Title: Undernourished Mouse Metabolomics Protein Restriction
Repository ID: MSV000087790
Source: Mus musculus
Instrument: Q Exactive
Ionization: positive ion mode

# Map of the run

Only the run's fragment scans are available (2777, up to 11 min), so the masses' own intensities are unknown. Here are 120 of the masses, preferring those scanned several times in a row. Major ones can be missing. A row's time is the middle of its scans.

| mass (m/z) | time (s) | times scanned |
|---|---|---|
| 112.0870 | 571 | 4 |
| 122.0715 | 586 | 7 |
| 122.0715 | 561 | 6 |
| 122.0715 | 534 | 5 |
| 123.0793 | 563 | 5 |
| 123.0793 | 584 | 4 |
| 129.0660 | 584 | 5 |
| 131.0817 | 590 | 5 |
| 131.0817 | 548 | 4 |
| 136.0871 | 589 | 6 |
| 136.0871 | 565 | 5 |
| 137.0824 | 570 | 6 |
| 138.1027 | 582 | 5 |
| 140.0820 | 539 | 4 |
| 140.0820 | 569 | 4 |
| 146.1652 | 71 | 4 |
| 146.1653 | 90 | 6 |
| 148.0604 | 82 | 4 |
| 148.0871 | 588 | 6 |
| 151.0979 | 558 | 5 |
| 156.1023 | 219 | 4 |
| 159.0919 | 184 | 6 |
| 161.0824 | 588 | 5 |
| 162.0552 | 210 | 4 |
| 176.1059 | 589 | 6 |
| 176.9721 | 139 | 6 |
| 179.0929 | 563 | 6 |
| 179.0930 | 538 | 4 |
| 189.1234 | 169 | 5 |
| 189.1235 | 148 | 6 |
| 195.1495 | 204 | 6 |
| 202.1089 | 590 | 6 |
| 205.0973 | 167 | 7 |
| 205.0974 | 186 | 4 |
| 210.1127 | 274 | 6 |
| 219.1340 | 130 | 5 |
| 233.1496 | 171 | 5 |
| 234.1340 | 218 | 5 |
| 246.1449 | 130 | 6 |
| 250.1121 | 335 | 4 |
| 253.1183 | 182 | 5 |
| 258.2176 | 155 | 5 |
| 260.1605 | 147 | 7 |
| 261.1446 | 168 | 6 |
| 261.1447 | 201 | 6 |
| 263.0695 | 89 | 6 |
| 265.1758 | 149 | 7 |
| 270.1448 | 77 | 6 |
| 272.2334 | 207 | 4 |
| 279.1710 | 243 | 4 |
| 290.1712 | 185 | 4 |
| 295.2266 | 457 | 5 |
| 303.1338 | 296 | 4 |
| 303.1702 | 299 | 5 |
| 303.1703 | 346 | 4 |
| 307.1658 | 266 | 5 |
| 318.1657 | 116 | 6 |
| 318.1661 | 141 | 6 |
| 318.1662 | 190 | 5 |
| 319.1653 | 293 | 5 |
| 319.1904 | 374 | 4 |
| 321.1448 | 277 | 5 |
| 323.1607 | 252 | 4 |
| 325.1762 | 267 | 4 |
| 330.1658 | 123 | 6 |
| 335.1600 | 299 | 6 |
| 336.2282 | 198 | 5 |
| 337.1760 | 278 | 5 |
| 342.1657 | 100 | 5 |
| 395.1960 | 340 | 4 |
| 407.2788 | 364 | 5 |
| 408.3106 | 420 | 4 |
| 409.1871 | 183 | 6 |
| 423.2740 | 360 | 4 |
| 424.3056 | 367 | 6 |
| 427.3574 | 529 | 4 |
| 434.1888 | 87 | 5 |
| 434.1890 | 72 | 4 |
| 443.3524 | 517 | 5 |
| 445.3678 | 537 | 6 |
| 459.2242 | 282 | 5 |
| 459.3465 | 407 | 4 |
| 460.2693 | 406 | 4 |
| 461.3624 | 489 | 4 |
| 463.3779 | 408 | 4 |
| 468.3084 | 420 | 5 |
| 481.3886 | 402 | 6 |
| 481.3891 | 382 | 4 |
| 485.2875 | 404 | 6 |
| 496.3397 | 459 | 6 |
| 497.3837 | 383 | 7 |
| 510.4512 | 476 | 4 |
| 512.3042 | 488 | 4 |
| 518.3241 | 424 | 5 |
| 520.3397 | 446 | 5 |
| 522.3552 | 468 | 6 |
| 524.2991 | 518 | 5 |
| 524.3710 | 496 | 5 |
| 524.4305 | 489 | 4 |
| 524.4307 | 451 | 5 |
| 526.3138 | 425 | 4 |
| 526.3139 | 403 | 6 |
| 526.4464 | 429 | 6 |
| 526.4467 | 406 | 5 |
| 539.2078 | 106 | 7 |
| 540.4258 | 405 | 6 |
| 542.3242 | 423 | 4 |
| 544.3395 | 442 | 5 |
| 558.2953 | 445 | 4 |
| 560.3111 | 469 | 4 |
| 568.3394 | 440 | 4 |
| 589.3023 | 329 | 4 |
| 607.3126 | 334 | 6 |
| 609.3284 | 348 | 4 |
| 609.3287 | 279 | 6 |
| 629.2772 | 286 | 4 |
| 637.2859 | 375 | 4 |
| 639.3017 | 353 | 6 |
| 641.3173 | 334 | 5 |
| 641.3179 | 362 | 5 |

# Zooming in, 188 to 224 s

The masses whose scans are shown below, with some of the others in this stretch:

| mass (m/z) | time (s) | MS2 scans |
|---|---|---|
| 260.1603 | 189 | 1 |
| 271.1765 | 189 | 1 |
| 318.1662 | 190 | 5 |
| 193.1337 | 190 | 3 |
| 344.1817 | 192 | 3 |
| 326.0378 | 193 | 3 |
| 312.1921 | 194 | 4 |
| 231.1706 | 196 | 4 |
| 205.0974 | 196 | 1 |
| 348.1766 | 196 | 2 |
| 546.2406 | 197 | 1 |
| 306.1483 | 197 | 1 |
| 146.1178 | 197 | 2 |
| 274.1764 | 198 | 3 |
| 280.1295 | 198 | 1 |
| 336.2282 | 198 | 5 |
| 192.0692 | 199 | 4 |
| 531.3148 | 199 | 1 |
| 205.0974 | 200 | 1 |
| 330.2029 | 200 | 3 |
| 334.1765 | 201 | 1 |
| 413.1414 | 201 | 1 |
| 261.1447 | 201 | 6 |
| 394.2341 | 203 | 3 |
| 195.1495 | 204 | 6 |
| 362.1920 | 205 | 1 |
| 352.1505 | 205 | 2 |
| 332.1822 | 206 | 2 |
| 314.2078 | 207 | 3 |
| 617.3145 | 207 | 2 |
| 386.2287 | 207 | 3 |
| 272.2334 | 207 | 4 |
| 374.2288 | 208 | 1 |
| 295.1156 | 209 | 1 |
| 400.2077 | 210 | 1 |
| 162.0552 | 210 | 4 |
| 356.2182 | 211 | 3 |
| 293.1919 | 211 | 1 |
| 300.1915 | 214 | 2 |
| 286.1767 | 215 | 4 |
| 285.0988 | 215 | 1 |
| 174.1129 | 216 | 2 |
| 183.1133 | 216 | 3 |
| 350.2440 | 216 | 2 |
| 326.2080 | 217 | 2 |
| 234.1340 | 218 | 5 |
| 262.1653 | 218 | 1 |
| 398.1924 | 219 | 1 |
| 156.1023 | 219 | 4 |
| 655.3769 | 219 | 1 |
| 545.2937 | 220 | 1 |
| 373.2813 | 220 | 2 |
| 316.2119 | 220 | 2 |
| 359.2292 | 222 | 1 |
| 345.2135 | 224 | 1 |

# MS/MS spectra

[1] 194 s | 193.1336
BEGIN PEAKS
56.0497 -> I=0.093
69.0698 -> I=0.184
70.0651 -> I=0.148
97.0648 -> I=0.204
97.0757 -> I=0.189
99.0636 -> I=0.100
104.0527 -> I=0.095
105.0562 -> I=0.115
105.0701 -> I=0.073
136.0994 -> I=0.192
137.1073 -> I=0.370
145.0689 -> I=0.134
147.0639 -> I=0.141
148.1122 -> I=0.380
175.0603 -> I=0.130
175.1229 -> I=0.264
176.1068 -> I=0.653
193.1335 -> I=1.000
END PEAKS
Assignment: The ion is C11H17N2O+. Confidence 0.98.
Annotated peaks:
- 56.0497 C3H6N+
- 69.0698 C5H9+
- 70.0651 C4H8N+
- 97.0648 C6H9O+
- 97.0757 C5H9N2+
- 105.0701 C8H9+
- 136.0994 C8H12N2+•
- 137.1073 C8H13N2+
- 148.1122 C10H14N+
- 175.1229 C11H15N2+
- 176.1068 C11H14NO+
- 193.1335 precursor

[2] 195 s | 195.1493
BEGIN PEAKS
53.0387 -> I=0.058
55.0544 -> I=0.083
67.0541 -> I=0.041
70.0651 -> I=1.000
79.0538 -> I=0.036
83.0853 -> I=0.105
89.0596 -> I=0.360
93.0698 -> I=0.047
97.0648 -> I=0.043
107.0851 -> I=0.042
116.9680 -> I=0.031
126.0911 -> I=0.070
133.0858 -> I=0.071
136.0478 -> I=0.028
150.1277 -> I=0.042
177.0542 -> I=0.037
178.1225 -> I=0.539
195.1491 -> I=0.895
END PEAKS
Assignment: The ion is C11H19N2O+. Confidence 0.99.
Annotated peaks:
- 53.0387 C4H5+
- 55.0544 C4H7+
- 67.0541 C5H7+
- 70.0651 C4H8N+
- 83.0853 C6H11+
- 93.0698 C7H9+
- 97.0648 C6H9O+
- 107.0851 C8H11+
- 126.0911 C7H12NO+
- 150.1277 C10H16N+
- 178.1225 C11H16NO+
- 195.1491 precursor
Ranked candidates for C11H18N2O [M+H]+:
- 2-amino-N-but-3-ynylcyclohexane-1-carboxamide, C#CCCNC(=O)C1CCCCC1N: 0.07
- 3-amino-N-but-3-ynylcyclohexane-1-carboxamide, C#CCCNC(=O)C1CCCC(N)C1: 0.05
- not listed: 0.88

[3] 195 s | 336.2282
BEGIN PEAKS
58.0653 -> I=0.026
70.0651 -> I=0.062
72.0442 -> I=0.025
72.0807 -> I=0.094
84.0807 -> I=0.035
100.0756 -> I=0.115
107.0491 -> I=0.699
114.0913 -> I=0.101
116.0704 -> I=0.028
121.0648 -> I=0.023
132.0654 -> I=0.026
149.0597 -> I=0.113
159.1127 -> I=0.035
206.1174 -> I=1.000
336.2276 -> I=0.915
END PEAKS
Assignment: C18H30N3O3+; most likely C18H29N3O3 as [M+H]+. No structure assigned. Confidence 0.98. Class: Phenols.
Annotated peaks:
- 70.0651 C4H8N+
- 72.0807 C4H10N+
- 100.0756 C5H10NO+
- 107.0491 C7H7O+
- 114.0913 C6H12NO+
- 149.0597 C9H9O2+
- 206.1174 C12H16NO2+
- 336.2276 precursor
Ranked candidates for C18H29N3O3 [M+H]+:
- CC(=O)NCCCCNCCCNC(=O)CCc1ccc(O)cc1 (in silico): 0.20
- CC(=O)NCCCNCCCCNC(=O)CCc1ccc(O)cc1 (in silico): 0.03
- not listed: 0.77

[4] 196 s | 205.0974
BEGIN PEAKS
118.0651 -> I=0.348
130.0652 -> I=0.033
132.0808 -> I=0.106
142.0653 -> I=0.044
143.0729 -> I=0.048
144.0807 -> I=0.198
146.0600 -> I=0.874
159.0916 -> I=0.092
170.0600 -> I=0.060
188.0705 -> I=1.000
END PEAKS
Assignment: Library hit: Tryptophan; C11H12N2O2; [M+H]+; c1[nH]c2ccccc2c1CC(N)C(=O)O. Could also be O=C(O)CNCc1c[nH]c2ccccc12. Belongs to Organoheterocyclic compounds / Indoles and derivatives.
Annotated peaks:
- 118.0651 C8H8N+
- 130.0652 C9H8N+
- 132.0808 C9H10N+
- 142.0653 C10H8N+
- 144.0807 C10H10N+
- 146.0600 C9H8NO+
- 159.0916 C10H11N2+
- 170.0600 C11H8NO+
- 188.0705 C11H10NO2+

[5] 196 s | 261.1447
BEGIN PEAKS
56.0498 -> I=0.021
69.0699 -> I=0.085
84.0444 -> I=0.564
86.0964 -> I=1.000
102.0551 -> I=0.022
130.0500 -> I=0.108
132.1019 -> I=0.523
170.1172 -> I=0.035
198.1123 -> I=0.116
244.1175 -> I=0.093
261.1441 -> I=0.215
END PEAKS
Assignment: [M+H]+, C11H20N2O5, CC(C)CC(NC(=O)CCC(N)C(=O)O)C(=O)O, gamma-Glutamylleucine [level 2] Isomers are not excluded.
Annotated peaks:
- 56.0498 C3H6N+
- 84.0444 C4H6NO+
- 86.0964 C5H12N+
- 102.0551 C4H8NO2+
- 130.0500 C5H8NO3+
- 132.1019 C6H14NO2+
- 170.1172 C9H16NO2+
- 198.1123 C10H16NO3+
- 244.1175 C11H18NO5+
- 261.1441 precursor

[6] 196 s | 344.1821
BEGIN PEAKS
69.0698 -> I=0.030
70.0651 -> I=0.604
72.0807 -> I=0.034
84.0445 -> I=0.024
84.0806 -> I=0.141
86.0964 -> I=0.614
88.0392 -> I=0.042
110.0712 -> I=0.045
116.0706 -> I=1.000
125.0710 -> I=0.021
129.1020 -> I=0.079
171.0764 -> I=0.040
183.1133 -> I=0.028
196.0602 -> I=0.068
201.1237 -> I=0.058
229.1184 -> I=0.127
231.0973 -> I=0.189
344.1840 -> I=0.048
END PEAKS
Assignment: C15H26N3O6+; most likely C15H25N3O6 as [M+H]+. No structure assigned. Confidence 0.99. Class: Polypeptides.
Annotated peaks:
- 70.0651 C4H8N+
- 84.0806 C5H10N+
- 86.0964 C5H12N+
- 88.0392 C3H6NO2+
- 110.0712 C5H8N3+
- 116.0706 C5H10NO2+
- 129.1020 C6H13N2O+
- 196.0602 C9H10NO4+
- 201.1237 C9H17N2O3+
- 229.1184 C10H17N2O4+
- 231.0973 C9H15N2O5+
- 344.1840 precursor
Ranked candidates for C15H25N3O6 [M+H]+:
- Ile-Asp-Pro, CCC(C)C(N)C(=O)NC(CC(=O)O)C(=O)N1CCCC1C(=O)O: 0.49
- Leu-Asp-Pro, CC(C)CC(N)C(=O)NC(CC(=O)O)C(=O)N1CCCC1C(=O)O: 0.11
- not listed: 0.40

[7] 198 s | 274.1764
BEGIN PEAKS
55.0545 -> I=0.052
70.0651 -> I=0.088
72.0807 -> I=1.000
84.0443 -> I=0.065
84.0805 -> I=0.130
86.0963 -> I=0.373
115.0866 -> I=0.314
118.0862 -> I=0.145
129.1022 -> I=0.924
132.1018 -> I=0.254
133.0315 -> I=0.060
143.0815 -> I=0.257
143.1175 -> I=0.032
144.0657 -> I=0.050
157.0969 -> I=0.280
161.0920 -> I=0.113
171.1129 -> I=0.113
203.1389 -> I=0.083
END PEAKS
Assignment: C12H24N3O4+; most likely C12H23N3O4 as [M+H]+. No structure assigned. Confidence 0.97.
Annotated peaks:
- 55.0545 C4H7+
- 70.0651 C4H8N+
- 72.0807 C4H10N+
- 84.0443 C4H6NO+
- 84.0805 C5H10N+
- 86.0963 C5H12N+
- 115.0866 C5H11N2O+
- 118.0862 C5H12NO2+
- 129.1022 C6H13N2O+
- 132.1018 C6H14NO2+
- 143.0815 C6H11N2O2+
- 144.0657 C6H10NO3+
- 157.0969 C7H13N2O2+
- 161.0920 C6H13N2O3+
- 171.1129 C8H15N2O2+
- 203.1389 C9H19N2O3+

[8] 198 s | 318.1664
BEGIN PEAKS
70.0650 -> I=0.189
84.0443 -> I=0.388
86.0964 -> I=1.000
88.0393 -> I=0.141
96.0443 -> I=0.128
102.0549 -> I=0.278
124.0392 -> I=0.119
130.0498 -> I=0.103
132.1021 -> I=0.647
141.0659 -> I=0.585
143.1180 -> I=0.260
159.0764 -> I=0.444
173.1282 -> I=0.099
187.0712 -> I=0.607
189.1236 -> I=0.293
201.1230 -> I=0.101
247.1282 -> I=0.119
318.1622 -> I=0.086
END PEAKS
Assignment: C13H24N3O6+; most likely C13H23N3O6 as [M+H]+. No structure assigned. Confidence 0.98.
Annotated peaks:
- 70.0650 C4H8N+
- 84.0443 C4H6NO+
- 86.0964 C5H12N+
- 88.0393 C3H6NO2+
- 96.0443 C5H6NO+
- 102.0549 C4H8NO2+
- 124.0392 C6H6NO2+
- 130.0498 C5H8NO3+
- 132.1021 C6H14NO2+
- 141.0659 C6H9N2O2+
- 143.1180 C7H15N2O+
- 159.0764 C6H11N2O3+
- 173.1282 C8H17N2O2+
- 187.0712 C7H11N2O4+
- 189.1236 C8H17N2O3+
- 201.1230 C9H17N2O3+
- 247.1282 C10H19N2O5+
- 318.1622 precursor

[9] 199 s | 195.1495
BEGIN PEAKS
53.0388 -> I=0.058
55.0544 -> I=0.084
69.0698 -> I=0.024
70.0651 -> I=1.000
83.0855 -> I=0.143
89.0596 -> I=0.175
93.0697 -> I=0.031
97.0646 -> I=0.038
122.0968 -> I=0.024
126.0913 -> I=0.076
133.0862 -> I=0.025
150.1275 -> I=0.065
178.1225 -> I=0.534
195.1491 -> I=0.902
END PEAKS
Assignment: The ion is C11H19N2O+. Confidence 0.99.
Annotated peaks:
- 53.0388 C4H5+
- 55.0544 C4H7+
- 70.0651 C4H8N+
- 83.0855 C6H11+
- 126.0913 C7H12NO+
- 150.1275 C10H16N+
- 178.1225 C11H16NO+
- 195.1491 precursor

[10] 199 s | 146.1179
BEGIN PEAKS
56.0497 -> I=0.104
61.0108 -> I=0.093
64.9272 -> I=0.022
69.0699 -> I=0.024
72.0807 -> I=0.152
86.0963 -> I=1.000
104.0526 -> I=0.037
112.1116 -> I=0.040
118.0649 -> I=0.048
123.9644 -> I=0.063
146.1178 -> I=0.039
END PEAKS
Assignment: The ion is C7H16NO2+. Confidence 0.99. Class: Carboxylic acids and derivatives.
Annotated peaks:
- 56.0497 C3H6N+
- 72.0807 C4H10N+
- 86.0963 C5H12N+
- 146.1178 precursor

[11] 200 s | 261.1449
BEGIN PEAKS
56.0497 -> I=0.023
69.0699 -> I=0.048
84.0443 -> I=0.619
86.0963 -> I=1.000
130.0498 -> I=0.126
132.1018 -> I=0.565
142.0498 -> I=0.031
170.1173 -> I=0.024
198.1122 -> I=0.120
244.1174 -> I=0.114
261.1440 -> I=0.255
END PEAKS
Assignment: Neutral formula C11H20N2O5 ([M+H]+); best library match gamma-Glutamylleucine, SMILES CC(C)CC(NC(=O)CCC(N)C(=O)O)C(=O)O. Stereochemistry is not determined. Belongs to Organic acids and derivatives > Carboxylic acids and derivatives.
Annotated peaks:
- 56.0497 C3H6N+
- 84.0443 C4H6NO+
- 86.0963 C5H12N+
- 130.0498 C5H8NO3+
- 132.1018 C6H14NO2+
- 142.0498 C6H8NO3+
- 170.1173 C9H16NO2+
- 198.1122 C10H16NO3+
- 244.1174 C11H18NO5+
- 261.1440 precursor

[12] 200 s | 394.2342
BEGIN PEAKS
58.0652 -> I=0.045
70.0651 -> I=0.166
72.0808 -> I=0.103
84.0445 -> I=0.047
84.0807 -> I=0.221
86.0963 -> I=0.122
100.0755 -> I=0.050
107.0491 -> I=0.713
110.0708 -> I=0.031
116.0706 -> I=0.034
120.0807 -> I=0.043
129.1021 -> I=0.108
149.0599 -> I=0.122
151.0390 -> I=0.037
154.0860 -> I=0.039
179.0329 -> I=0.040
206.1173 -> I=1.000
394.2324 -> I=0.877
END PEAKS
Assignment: C20H32N3O5+; most likely C20H31N3O5 as [M+H]+. No structure assigned. Confidence 0.89. Class: Phenols.
Annotated peaks:
- 58.0652 C3H8N+
- 70.0651 C4H8N+
- 72.0808 C4H10N+
- 84.0445 C4H6NO+
- 84.0807 C5H10N+
- 86.0963 C5H12N+
- 100.0755 C5H10NO+
- 107.0491 C7H7O+
- 120.0807 C8H10N+
- 129.1021 C6H13N2O+
- 149.0599 C9H9O2+
- 179.0329 C9H7O4+
- 206.1173 C12H16NO2+
- 394.2324 precursor
Ranked candidates for C20H31N3O5 [M+H]+:
- O=C(O)CCC(=O)NCCCCNCCCNC(=O)CCc1ccc(O)cc1 (in silico): 0.21
- not listed: 0.79

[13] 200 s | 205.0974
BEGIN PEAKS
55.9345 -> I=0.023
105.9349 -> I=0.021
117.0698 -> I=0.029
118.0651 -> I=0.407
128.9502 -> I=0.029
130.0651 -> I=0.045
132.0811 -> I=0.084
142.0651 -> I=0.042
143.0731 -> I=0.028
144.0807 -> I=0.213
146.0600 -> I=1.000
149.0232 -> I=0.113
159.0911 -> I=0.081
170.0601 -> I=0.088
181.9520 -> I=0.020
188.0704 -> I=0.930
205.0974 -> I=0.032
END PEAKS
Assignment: [M+H]+, C11H12N2O2, NC(Cc1c[nH]c2ccccc12)C(=O)O, Tryptophan [level 2]. Class: Organoheterocyclic compounds > Indoles and derivatives.
Annotated peaks:
- 117.0698 C9H9+
- 118.0651 C8H8N+
- 130.0651 C9H8N+ indolylmethyl (quinolinium)
- 132.0811 C9H10N+
- 142.0651 C10H8N+
- 144.0807 C10H10N+
- 146.0600 C9H8NO+
- 159.0911 C10H11N2+ tryptophan immonium
- 170.0601 C11H8NO+
- 188.0704 C11H10NO2+
- 205.0974 precursor

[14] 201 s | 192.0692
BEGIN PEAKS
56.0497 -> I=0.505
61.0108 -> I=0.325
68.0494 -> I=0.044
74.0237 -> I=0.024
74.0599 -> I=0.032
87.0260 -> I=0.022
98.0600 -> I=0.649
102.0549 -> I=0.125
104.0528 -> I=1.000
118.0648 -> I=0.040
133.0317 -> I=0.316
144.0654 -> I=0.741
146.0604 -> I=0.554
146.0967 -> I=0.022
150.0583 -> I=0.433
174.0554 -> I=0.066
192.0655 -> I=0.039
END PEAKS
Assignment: Putatively N-acetyl-dl-methionine (C7H13NO3S, [M+H]+): CC(=O)NC(CCSC)C(=O)O The spectrum does not separate it from CCCC(=O)NC(CS)C(=O)O. (Carboxylic acids and derivatives).
Annotated peaks:
- 56.0497 C3H6N+
- 61.0108 C2H5S+
- 68.0494 C4H6N+
- 74.0237 C2H4NO2+
- 74.0599 C3H8NO+
- 87.0260 C4H7S+
- 98.0600 C5H8NO+
- 102.0549 C4H8NO2+
- 104.0528 C4H10NS+
- 133.0317 C5H9O2S+
- 144.0654 C6H10NO3+
- 150.0583 C5H12NO2S+

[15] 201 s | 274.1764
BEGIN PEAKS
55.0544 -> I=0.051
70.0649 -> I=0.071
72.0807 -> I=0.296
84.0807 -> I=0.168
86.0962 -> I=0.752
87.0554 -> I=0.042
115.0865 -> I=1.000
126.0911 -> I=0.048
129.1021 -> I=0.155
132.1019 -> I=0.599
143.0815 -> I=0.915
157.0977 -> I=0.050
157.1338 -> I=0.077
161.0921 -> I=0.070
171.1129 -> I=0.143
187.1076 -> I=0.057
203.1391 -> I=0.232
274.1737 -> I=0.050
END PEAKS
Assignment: C12H24N3O4+; most likely C12H23N3O4 as [M+H]+. No structure assigned. Confidence 0.97.
Annotated peaks:
- 55.0544 C4H7+
- 70.0649 C4H8N+
- 72.0807 C4H10N+
- 84.0807 C5H10N+
- 86.0962 C5H12N+
- 87.0554 C3H7N2O+
- 115.0865 C5H11N2O+
- 126.0911 C7H12NO+
- 129.1021 C6H13N2O+
- 132.1019 C6H14NO2+
- 143.0815 C6H11N2O2+
- 157.0977 C7H13N2O2+
- 157.1338 C8H17N2O+
- 161.0921 C6H13N2O3+
- 171.1129 C8H15N2O2+
- 187.1076 C8H15N2O3+
- 203.1391 C9H19N2O3+
- 274.1737 precursor

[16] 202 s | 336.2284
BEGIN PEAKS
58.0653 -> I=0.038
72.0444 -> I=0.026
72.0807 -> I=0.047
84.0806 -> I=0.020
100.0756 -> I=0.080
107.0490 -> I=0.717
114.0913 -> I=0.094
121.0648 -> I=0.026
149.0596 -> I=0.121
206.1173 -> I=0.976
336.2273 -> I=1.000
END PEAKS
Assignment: C18H30N3O3+; most likely C18H29N3O3 as [M+H]+. No structure assigned. Confidence 0.98. Class: Phenols.
Annotated peaks:
- 72.0807 C4H10N+
- 100.0756 C5H10NO+
- 107.0490 C7H7O+
- 114.0913 C6H12NO+
- 149.0596 C9H9O2+
- 206.1173 C12H16NO2+
- 336.2273 precursor
Ranked candidates for C18H29N3O3 [M+H]+:
- CC(=O)NCCCCNCCCNC(=O)CCc1ccc(O)cc1 (in silico): 0.20
- CC(=O)NCCCNCCCCNC(=O)CCc1ccc(O)cc1 (in silico): 0.03
- not listed: 0.77

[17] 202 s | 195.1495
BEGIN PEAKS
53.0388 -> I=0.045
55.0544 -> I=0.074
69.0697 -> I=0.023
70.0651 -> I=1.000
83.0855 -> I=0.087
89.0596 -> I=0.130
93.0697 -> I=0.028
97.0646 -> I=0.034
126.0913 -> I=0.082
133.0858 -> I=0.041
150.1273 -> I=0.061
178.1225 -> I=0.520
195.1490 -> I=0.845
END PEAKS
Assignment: The ion is C11H19N2O+. Confidence 0.99.
Annotated peaks:
- 53.0388 C4H5+
- 55.0544 C4H7+
- 70.0651 C4H8N+
- 83.0855 C6H11+
- 126.0913 C7H12NO+
- 150.1273 C10H16N+
- 178.1225 C11H16NO+
- 195.1490 precursor

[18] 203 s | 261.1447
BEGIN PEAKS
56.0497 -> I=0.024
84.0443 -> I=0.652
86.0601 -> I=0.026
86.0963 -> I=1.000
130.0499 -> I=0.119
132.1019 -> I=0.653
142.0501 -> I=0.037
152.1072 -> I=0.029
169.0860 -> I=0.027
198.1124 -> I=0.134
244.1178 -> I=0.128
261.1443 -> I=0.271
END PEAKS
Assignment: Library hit: gamma-Glutamylleucine; C11H20N2O5; [M+H]+; C(C(C)C)C(NC(=O)CCC(N)C(=O)O)C(=O)O. A positional isomer or stereoisomer could give the same spectrum.
Annotated peaks:
- 56.0497 C3H6N+
- 84.0443 C4H6NO+
- 86.0601 C4H8NO+
- 86.0963 C5H12N+
- 130.0499 C5H8NO3+
- 132.1019 C6H14NO2+
- 142.0501 C6H8NO3+
- 152.1072 C9H14NO+
- 169.0860 C9H13O3+
- 198.1124 C10H16NO3+
- 244.1178 C11H18NO5+
- 261.1443 precursor

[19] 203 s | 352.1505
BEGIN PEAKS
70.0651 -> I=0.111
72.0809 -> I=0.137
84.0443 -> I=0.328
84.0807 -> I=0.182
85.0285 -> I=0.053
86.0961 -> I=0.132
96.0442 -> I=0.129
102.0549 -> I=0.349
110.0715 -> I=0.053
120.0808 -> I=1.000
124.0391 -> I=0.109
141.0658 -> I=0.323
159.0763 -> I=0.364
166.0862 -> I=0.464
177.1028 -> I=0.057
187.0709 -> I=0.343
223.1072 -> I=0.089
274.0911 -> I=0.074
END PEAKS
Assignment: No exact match. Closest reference: Glu-Val-Phe, CC(C)C(NC(=O)C(N)CCC(=O)O)C(=O)NC(Cc1ccccc1)C(=O)O ([M+H]+ 394.1973), shifted by -42.0470 (-C3H6). Formula C16H21N3O6, [M+H]+. The formula is firmer than the structure.
Annotated peaks:
- 70.0651 C4H8N+
- 72.0809 C4H10N+
- 84.0443 C4H6NO+
- 84.0807 C5H10N+
- 86.0961 C5H12N+
- 96.0442 C5H6NO+
- 102.0549 C4H8NO2+
- 110.0715 C5H8N3+
- 120.0808 C8H10N+
- 124.0391 C6H6NO2+
- 141.0658 C6H9N2O2+
- 159.0763 C6H11N2O3+
- 166.0862 C9H12NO2+
- 187.0709 C7H11N2O4+
- 223.1072 C11H15N2O3+

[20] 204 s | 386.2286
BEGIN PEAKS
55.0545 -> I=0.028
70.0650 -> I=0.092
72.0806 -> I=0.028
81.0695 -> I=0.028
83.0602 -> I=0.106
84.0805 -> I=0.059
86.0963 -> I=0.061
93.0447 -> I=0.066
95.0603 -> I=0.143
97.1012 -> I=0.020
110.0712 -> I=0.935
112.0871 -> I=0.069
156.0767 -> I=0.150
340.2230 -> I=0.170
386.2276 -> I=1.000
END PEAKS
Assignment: Best ion formula, uncertain: C18H32N3O6+. Confidence 0.89.
Annotated peaks:
- 70.0650 C4H8N+
- 83.0602 C4H7N2+
- 84.0805 C5H10N+
- 86.0963 C5H12N+
- 93.0447 C5H5N2+
- 95.0603 C5H7N2+
- 110.0712 C5H8N3+
- 112.0871 C5H10N3+
- 156.0767 C6H10N3O2+
- 340.2230 C17H30N3O4+
- 386.2276 precursor

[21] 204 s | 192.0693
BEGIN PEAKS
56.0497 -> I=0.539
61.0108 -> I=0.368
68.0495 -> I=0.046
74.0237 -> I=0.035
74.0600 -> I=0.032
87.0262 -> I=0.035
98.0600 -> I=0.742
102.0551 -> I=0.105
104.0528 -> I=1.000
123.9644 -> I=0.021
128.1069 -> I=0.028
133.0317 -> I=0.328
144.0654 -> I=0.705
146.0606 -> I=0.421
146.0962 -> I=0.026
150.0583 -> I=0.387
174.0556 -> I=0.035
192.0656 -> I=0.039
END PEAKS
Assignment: N-acetyl-dl-methionine, C7H13NO3S, [M+H]+, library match (level 2). SMILES CSCCC(NC(C)=O)C(=O)O The spectrum does not separate it from CCCC(=O)NC(CS)C(=O)O.
Annotated peaks:
- 56.0497 C3H6N+
- 61.0108 C2H5S+
- 68.0495 C4H6N+
- 74.0237 C2H4NO2+
- 74.0600 C3H8NO+
- 87.0262 C4H7S+
- 98.0600 C5H8NO+
- 102.0551 C4H8NO2+
- 104.0528 C4H10NS+
- 133.0317 C5H9O2S+
- 144.0654 C6H10NO3+
- 150.0583 C5H12NO2S+

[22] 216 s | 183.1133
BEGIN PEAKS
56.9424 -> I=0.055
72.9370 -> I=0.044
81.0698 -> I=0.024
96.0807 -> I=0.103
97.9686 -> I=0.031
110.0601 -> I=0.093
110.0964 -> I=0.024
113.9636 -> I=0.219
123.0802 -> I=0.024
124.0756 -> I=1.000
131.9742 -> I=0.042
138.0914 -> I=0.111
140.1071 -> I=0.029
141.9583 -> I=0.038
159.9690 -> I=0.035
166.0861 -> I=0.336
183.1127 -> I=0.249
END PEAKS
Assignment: Best ion formula, uncertain: C9H15N2O2+. This scan alone may not settle the call. Confidence 0.81.
Annotated peaks:
- 96.0807 C6H10N+
- 110.0601 C6H8NO+
- 124.0756 C7H10NO+
- 138.0914 C8H12NO+
- 166.0861 C9H12NO2+
- 183.1127 precursor

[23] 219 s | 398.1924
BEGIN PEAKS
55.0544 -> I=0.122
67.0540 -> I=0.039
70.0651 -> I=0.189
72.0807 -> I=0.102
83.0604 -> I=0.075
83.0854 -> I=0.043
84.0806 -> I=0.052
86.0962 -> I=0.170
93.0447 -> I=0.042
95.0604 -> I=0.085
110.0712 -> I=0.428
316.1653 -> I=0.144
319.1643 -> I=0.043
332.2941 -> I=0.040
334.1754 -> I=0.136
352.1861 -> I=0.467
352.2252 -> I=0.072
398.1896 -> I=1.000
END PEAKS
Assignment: Best ion formula, uncertain: C18H28N3O7+. Confidence 0.52.
Annotated peaks:
- 55.0544 C4H7+
- 67.0540 C5H7+
- 70.0651 C4H8N+
- 72.0807 C4H10N+
- 83.0604 C4H7N2+
- 83.0854 C6H11+
- 84.0806 C5H10N+
- 86.0962 C5H12N+
- 93.0447 C5H5N2+
- 95.0604 C5H7N2+
- 110.0712 C5H8N3+
- 316.1653 C17H22N3O3+
- 319.1643 C17H23N2O4+
- 334.1754 C17H24N3O4+
- 352.1861 C17H26N3O5+
- 398.1896 precursor

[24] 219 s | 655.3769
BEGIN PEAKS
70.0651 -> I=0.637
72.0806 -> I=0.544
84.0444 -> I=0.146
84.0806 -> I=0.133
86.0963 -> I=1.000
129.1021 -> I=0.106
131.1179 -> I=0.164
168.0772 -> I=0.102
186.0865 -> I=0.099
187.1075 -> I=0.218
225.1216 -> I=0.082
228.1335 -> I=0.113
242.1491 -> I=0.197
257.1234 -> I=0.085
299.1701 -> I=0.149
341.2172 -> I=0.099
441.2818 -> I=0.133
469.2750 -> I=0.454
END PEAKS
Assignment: Fragments with one fitting formula: 131.1179 C6H15N2O+, 129.1021 C6H13N2O+, 86.0963 C5H12N+, 84.0806 C5H10N+, 84.0444 C4H6NO+, 72.0806 C4H10N+, 70.0651 C4H8N+. Possible markers: 86.0963 (leucine or isoleucine immonium), 70.0651 (proline immonium).

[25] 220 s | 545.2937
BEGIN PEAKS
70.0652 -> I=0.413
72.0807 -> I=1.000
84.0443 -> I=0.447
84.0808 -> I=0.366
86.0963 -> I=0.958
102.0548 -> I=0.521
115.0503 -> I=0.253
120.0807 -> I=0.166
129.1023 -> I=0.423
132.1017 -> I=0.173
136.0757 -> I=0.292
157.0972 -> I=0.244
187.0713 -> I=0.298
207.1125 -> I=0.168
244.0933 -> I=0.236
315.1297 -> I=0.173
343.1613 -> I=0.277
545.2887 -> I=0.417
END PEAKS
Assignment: C23H41N6O9+; most likely C23H40N6O9 as [M+H]+. No structure assigned. Confidence 0.70.
Annotated peaks:
- 70.0652 C4H8N+
- 72.0807 C4H10N+
- 84.0443 C4H6NO+
- 84.0808 C5H10N+
- 86.0963 C5H12N+
- 102.0548 C4H8NO2+
- 115.0503 C4H7N2O2+
- 120.0807 C8H10N+
- 129.1023 C6H13N2O+
- 132.1017 C6H14NO2+
- 136.0757 C8H10NO+
- 157.0972 C7H13N2O2+
- 187.0713 C7H11N2O4+
- 207.1125 C11H15N2O2+
- 244.0933 C9H14N3O5+
- 315.1297 C12H19N4O6+
- 343.1613 C14H23N4O6+
- 545.2887 precursor

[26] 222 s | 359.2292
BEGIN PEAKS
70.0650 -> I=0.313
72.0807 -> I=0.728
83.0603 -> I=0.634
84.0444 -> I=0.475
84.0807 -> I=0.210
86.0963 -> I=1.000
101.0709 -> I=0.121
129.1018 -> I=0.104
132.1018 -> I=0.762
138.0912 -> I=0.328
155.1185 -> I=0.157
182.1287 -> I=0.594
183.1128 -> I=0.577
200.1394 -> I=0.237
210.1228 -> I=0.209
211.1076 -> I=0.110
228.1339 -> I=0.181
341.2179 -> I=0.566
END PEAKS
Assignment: Tentatively Gln-Val-Leu, CC(C)CC(NC(=O)C(NC(=O)C(N)CCC(N)=O)C(C)C)C(=O)O or a related isomer (C16H30N4O5, [M+H]+). Confidence 0.51.
Annotated peaks:
- 70.0650 C4H8N+
- 72.0807 C4H10N+
- 83.0603 C4H7N2+
- 84.0444 C4H6NO+
- 84.0807 C5H10N+
- 86.0963 C5H12N+
- 101.0709 C4H9N2O+
- 129.1018 C6H13N2O+
- 132.1018 C6H14NO2+
- 138.0912 C8H12NO+
- 155.1185 C8H15N2O+
- 182.1287 C9H16N3O+
- 183.1128 C9H15N2O2+
- 200.1394 C9H18N3O2+
- 210.1228 C10H16N3O2+
- 211.1076 C10H15N2O3+
- 228.1339 C10H18N3O3+
- 341.2179 C16H29N4O4+
Ranked candidates for C16H30N4O5 [M+H]+:
- Gln-Val-Leu, CC(C)CC(NC(=O)C(NC(=O)C(N)CCC(N)=O)C(C)C)C(=O)O: 0.26
- Gln-Val-Ile, CCC(C)C(NC(=O)C(NC(=O)C(N)CCC(N)=O)C(C)C)C(=O)O: 0.07
- not listed: 0.67

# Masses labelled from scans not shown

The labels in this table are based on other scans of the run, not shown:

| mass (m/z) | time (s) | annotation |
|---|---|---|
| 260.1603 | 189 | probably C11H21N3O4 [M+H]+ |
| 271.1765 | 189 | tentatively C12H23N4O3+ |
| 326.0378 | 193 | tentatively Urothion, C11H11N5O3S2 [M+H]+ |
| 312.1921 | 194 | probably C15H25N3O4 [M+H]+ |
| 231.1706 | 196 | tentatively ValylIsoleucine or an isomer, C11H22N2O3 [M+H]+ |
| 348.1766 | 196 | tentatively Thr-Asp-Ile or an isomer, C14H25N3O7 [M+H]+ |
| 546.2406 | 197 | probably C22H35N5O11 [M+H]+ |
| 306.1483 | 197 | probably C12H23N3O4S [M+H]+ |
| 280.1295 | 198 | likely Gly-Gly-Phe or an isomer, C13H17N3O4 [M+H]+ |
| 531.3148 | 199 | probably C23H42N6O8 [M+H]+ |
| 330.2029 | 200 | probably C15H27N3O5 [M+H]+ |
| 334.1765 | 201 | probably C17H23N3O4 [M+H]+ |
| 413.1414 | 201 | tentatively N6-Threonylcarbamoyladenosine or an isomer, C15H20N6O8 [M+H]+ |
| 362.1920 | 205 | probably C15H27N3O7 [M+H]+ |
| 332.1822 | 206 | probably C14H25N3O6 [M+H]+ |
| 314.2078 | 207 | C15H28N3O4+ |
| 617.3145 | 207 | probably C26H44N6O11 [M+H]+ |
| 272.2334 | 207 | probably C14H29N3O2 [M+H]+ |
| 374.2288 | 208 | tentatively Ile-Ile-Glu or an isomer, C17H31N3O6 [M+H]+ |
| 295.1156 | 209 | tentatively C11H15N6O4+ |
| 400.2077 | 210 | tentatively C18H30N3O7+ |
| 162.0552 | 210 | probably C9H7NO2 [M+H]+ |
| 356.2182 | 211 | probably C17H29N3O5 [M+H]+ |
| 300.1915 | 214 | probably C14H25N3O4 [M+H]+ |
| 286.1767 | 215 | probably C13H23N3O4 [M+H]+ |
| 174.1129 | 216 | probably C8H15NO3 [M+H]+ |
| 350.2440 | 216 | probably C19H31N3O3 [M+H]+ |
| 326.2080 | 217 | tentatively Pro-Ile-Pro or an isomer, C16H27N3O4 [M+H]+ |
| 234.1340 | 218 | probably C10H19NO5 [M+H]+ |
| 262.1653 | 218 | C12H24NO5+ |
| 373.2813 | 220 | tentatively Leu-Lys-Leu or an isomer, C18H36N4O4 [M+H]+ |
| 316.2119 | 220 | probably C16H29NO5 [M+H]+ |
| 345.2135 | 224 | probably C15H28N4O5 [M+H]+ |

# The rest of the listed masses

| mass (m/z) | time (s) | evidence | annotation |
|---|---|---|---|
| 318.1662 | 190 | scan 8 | probably C13H23N3O6 [M+H]+ |
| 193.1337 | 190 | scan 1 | C11H17N2O+ |
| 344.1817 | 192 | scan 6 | probably C15H25N3O6 [M+H]+ |
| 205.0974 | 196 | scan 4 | putatively Tryptophan or an isomer, C11H12N2O2 [M+H]+ |
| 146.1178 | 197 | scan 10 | C7H16NO2+ |
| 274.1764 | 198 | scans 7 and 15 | probably C12H23N3O4 [M+H]+ |
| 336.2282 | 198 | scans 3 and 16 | probably C18H29N3O3 [M+H]+ |
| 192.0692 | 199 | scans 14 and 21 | putatively N-acetyl-dl-methionine or an isomer, C7H13NO3S [M+H]+ |
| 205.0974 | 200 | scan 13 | putatively Tryptophan, C11H12N2O2 [M+H]+ |
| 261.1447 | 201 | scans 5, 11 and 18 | putatively gamma-Glutamylleucine or an isomer, C11H20N2O5 [M+H]+ |
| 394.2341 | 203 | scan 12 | probably C20H31N3O5 [M+H]+ |
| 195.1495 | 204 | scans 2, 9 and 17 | C11H19N2O+ |
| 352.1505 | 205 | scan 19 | probably C16H21N3O6 [M+H]+ |
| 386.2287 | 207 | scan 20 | tentatively C18H32N3O6+ |
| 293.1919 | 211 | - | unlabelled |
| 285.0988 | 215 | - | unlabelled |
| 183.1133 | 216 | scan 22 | tentatively C9H15N2O2+ |
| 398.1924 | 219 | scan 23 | tentatively C18H28N3O7+ |
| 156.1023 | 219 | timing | probably [M+H-H2O]+ of the molecule that gives 174.1129 (C8H15NO3) |
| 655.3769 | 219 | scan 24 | unlabelled |
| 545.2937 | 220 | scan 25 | probably C23H40N6O9 [M+H]+ |
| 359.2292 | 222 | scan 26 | tentatively Gln-Val-Leu or an isomer, C16H30N4O5 [M+H]+ |

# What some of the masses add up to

- At 216 s, 2 masses probably come from one molecule, C8H15NO3: 174.1129 [M+H]+ and 156.1023 [M+H-H2O]+.